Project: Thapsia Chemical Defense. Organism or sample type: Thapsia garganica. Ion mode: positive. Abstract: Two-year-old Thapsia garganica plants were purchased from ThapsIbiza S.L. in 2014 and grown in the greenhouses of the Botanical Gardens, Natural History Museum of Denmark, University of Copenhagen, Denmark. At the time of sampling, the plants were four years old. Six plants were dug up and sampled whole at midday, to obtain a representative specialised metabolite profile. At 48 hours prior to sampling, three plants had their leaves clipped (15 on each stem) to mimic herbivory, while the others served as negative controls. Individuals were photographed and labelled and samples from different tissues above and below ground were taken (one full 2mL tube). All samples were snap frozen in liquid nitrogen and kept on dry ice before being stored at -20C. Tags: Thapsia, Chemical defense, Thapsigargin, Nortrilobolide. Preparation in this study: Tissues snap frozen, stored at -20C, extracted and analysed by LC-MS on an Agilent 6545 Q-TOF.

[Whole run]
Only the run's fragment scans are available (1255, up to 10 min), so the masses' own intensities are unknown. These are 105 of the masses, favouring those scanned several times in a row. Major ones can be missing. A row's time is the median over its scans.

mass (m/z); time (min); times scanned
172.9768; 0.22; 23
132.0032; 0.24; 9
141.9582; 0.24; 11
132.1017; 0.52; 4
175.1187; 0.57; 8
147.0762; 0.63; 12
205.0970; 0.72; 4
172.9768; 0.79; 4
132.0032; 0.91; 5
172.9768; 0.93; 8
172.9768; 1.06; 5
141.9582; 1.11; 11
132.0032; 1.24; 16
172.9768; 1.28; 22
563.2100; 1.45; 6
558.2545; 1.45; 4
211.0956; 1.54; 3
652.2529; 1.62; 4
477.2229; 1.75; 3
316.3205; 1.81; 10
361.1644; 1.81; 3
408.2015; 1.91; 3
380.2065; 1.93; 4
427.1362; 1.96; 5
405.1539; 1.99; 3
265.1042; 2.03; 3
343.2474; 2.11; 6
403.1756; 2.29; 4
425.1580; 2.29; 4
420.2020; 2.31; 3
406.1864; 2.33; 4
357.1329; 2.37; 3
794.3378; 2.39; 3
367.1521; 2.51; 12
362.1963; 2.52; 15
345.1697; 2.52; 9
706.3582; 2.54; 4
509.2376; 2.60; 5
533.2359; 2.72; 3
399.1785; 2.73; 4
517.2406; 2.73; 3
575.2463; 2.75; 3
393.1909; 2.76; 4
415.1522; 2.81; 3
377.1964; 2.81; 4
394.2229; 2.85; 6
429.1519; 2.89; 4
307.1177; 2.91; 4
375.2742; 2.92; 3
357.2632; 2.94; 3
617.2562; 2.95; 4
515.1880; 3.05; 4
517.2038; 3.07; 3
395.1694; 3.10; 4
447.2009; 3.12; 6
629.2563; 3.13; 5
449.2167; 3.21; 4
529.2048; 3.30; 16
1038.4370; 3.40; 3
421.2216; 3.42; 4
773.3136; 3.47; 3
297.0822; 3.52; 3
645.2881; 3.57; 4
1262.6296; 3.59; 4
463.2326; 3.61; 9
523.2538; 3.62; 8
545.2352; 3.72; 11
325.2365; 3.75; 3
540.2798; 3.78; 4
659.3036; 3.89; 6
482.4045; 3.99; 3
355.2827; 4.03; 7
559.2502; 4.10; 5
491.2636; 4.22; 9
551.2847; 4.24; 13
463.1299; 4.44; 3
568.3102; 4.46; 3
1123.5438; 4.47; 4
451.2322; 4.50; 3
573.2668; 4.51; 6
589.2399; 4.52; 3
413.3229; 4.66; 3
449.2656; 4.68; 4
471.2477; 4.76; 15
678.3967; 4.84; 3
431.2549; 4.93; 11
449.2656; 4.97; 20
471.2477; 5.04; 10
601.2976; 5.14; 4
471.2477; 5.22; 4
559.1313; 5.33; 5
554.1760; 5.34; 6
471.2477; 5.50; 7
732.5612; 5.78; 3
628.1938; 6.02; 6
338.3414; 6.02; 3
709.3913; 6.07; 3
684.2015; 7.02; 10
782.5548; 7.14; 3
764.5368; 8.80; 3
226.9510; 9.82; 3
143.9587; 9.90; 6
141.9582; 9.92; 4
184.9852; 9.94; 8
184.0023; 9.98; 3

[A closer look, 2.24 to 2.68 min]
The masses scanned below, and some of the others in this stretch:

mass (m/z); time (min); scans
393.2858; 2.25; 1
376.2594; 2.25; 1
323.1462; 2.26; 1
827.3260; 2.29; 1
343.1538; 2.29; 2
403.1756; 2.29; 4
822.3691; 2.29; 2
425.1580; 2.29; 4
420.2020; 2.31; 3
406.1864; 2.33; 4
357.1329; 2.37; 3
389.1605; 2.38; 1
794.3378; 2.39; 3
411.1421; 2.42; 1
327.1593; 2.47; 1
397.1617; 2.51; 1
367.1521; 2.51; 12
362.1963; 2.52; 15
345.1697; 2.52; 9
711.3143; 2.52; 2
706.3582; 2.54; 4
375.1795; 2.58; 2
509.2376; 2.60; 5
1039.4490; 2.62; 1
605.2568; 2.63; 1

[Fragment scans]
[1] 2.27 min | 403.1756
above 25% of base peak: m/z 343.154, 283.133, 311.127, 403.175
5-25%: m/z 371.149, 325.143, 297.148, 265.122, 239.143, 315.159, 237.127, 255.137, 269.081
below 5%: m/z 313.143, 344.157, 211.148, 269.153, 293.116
Tentative composition C22H27O7+. (p = 0.54).
Chance of each structure for C22H26O7 [M+H]+:
C=C1CC23CC1CCC2C12OC(=O)C(C)(C4OC4C1OC(C)=O)C2C3C(=O)OC: 20%
COC(=O)C1C2C3(CCC(OC(C)=O)C2(C)C(=O)O3)C2CCC3=C(C)C(=O)C12C3: 9%
C=C1CC23CC1(OC(C)=O)CCC2C12CCC(=O)C(C)(C(=O)O1)C2C3C(=O)OC: 4%
none of these: 67%

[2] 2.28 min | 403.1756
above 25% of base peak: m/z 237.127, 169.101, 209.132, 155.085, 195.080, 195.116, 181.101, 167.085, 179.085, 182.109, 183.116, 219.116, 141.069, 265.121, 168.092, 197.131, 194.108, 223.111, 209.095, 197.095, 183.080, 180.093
Composition C22H27O7+; not identified further. Another ion of the same compound would help confirm this. (p = 0.90)

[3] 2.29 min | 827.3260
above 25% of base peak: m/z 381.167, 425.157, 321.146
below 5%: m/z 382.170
Tentative composition C44H52NaO14+. (p = 0.77)

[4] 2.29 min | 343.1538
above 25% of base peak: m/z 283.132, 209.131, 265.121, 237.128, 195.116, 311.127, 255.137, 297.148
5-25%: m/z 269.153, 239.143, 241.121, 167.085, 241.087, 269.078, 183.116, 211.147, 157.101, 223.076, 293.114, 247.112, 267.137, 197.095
Composition C20H23O5+; not identified further. Possibly formed in the source. (p = 1.00)

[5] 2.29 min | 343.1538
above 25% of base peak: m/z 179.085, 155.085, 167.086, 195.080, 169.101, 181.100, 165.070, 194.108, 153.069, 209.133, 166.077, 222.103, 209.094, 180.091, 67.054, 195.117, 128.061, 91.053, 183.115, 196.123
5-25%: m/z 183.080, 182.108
Composition C20H23O5+; not identified further. (p = 0.93)

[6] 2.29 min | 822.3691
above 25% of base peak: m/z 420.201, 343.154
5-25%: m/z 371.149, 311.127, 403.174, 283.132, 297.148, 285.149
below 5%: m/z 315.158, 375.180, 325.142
Likely formula C22H26O7 ([2M+NH4]+, ion C44H56NO14+). Another ion of the same compound would help confirm this. (p = 0.87)

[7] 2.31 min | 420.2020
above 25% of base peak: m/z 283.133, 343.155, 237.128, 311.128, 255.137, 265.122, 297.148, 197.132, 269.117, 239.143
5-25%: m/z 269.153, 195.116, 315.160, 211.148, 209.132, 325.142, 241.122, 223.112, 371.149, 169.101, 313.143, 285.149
Comes out with scan 6, and the two masses fit one molecule, C22H26O7, as [2M+NH4]+ there and [M+NH4]+ here. The ion is then C22H30NO7+.
Chance of each structure for C22H26O7 [M+NH4]+:
C=C1CC23CC1CCC2C12OC(=O)C(C)(C4OC4C1OC(C)=O)C2C3C(=O)OC: 8%
C=CC1(C)CCC2C(C)(COC(C)=O)C3C=C4C=C(OC)OC(=O)C1C42OC3=O: 7%
none of these: 85%

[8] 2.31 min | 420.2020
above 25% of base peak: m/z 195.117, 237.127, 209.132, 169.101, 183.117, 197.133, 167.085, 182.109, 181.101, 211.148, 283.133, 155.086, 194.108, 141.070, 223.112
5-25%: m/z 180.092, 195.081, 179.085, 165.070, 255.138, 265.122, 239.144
Elutes with scan 6, and together they fit one molecule, C22H26O7, as [2M+NH4]+ there and [M+NH4]+ here. That would make the ion C22H30NO7+.
Chance of each structure for C22H26O7 [M+NH4]+:
C=C1CC23CC1CCC2C12OC(=O)C(C)(C4OC4C1OC(C)=O)C2C3C(=O)OC: 6%
C=C1CC23CC1(OC(C)=O)CCC2C12CCC(=O)C(C)(C(=O)O1)C2C3C(=O)OC: 6%
none of these: 88%

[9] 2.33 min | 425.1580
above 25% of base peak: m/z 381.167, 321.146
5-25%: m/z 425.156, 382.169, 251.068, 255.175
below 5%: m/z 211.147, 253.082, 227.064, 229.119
Comes out with scan 6, and together they fit one molecule, C22H26O7, as [2M+NH4]+ there and [M+Na]+ here. That would make the ion C22H26NaO7+.

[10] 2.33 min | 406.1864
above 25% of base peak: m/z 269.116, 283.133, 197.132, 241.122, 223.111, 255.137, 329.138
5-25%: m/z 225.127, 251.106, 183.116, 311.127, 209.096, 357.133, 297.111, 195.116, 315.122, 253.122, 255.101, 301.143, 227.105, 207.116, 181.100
Likely calcium adduct ion: CaC17H34O8+. (p = 0.86)

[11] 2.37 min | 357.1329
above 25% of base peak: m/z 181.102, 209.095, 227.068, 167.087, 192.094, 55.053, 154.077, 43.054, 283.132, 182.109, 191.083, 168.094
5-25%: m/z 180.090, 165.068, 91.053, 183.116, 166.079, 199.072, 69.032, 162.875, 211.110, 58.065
Likely formula C20H20O6 ([M+H]+, ion C20H21O6+). (p = 0.79)

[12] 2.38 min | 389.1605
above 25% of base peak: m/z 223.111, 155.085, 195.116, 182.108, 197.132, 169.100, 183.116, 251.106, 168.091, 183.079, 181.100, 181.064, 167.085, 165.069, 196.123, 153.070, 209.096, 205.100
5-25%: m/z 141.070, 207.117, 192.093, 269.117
Likely calcium adduct ion: CaC18H27N3O4+. (p = 0.66)

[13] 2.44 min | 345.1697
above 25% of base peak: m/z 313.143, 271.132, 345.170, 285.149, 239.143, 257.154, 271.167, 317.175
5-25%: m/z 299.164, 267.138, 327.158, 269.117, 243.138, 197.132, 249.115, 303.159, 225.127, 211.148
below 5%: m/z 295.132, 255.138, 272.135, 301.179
Tentative composition C20H25O5+. (p = 0.80)

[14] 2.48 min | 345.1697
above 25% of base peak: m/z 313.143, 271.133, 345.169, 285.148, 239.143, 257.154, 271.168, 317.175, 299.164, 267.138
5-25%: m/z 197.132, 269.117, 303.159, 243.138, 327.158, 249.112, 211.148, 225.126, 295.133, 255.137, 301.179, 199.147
Tentative composition C20H25O5+. (p = 0.80)

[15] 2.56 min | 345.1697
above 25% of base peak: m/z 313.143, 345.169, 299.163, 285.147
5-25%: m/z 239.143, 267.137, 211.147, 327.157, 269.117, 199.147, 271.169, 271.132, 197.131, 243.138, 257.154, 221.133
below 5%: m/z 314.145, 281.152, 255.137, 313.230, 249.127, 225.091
Tentative composition C20H25O5+. (p = 0.80)

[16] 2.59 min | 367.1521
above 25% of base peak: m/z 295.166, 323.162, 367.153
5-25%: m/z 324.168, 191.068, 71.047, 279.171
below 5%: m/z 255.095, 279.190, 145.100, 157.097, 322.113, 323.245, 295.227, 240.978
Tentative composition C20H24NaO5+. (p = 0.53)

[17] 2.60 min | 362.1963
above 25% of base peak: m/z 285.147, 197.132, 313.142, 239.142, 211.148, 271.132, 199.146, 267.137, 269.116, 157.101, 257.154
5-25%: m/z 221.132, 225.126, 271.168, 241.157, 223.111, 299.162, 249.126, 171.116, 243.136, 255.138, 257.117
Likely calcium adduct ion: CaC16H34O6+. (p = 0.77)

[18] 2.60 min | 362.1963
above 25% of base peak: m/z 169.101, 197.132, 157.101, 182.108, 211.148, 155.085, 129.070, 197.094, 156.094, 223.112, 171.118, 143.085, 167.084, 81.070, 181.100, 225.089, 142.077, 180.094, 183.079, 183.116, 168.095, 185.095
Likely calcium adduct ion: CaC16H34O6+. (p = 0.69)

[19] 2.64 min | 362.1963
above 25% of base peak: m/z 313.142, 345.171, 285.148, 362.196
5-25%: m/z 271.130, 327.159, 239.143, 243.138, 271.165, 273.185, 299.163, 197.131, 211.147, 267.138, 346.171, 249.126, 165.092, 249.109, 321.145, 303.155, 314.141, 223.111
Likely calcium adduct ion: CaC16H34O6+. (p = 0.81)

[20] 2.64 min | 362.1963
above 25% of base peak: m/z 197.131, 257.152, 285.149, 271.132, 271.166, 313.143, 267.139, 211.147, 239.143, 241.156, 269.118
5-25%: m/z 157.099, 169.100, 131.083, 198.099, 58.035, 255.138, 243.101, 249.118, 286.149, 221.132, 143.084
Likely calcium adduct ion: CaC16H34O6+. (p = 0.77)

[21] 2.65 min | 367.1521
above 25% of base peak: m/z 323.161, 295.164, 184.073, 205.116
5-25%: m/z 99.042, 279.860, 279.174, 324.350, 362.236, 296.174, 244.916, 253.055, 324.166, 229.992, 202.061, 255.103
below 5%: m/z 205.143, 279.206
Candidate ion formulas, none certain: C20H24NaO5+, score 0.08. Neutral losses: CO2 to 323.161.

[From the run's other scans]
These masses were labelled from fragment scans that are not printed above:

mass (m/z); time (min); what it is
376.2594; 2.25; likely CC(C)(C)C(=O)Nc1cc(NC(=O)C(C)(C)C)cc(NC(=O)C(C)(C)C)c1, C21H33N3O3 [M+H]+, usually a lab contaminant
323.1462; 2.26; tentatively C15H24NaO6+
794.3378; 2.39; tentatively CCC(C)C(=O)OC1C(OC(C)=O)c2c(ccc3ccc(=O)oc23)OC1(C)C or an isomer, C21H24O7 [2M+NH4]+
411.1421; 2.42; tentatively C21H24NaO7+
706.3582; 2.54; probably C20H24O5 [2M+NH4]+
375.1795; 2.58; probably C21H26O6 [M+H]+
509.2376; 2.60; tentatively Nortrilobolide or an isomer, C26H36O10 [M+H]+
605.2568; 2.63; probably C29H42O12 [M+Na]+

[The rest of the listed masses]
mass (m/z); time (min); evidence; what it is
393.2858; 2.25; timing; probably [M+NH4]+ of the molecule that gives 376.2594 (C21H33N3O3), usually a lab contaminant
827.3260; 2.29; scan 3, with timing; probably [2M+Na]+ of the molecule that gives 420.2020 (C22H26O7)
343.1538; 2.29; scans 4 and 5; C20H23O5+
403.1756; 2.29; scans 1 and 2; tentatively C22H27O7+
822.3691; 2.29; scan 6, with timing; probably [2M+NH4]+ of the molecule that gives 420.2020 (C22H26O7)
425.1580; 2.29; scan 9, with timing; probably [M+Na]+ of the molecule that gives 420.2020 (C22H26O7)
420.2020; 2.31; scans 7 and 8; probably C22H26O7 [M+NH4]+
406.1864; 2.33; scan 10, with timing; probably [M+NH4]+ of the molecule that gives 794.3378 (C21H24O7)
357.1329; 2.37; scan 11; probably C20H20O6 [M+H]+
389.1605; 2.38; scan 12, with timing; probably [M+H]+ of the molecule that gives 794.3378 (C21H24O7)
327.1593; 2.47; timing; probably [M+H-H2O]+ of the molecule that gives 706.3582 (C20H24O5)
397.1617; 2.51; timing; probably [M+Na]+ of the molecule that gives 375.1795 (C21H26O6)
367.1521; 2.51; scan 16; tentatively C20H24NaO5+
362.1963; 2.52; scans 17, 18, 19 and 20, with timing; probably [M+NH4]+ of the molecule that gives 706.3582 (C20H24O5)
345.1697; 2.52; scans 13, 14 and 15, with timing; probably [M+H]+ of the molecule that gives 706.3582 (C20H24O5)
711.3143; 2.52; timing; probably [2M+Na]+ of the molecule that gives 706.3582 (C20H24O5)
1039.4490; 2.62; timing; probably [2M+Na]+ of the molecule that gives 509.2376 (tentatively Nortrilobolide or an isomer)

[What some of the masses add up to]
- At 2.25 min, 2 masses probably come from one molecule, likely CC(C)(C)C(=O)Nc1cc(NC(=O)C(C)(C)C)cc(NC(=O)C(C)(C)C)c1 (C21H33N3O3), usually a lab contaminant: 376.2594 [M+H]+ and 393.2858 [M+NH4]+.
- At 2.31 min, 4 masses probably come from one molecule, C22H26O7: 420.2020 [M+NH4]+, 425.1580 [M+Na]+, 827.3260 [2M+Na]+ and 822.3691 [2M+NH4]+.
- At 2.39 min, 3 masses probably come from one molecule, tentatively CCC(C)C(=O)OC1C(OC(C)=O)c2c(ccc3ccc(=O)oc23)OC1(C)C or an isomer (C21H24O7): 794.3378 [2M+NH4]+, 389.1605 [M+H]+ and 406.1864 [M+NH4]+.
- At 2.54 min, 5 masses probably come from one molecule, C20H24O5: 706.3582 [2M+NH4]+, 345.1697 [M+H]+, 362.1963 [M+NH4]+, 327.1593 [M+H-H2O]+ and 711.3143 [2M+Na]+.
- At 2.58 min, 2 masses probably come from one molecule, C21H26O6: 375.1795 [M+H]+ and 397.1617 [M+Na]+.
- At 2.60 min, 2 masses probably come from one molecule, tentatively Nortrilobolide or an isomer (C26H36O10): 509.2376 [M+H]+ and 1039.4490 [2M+Na]+.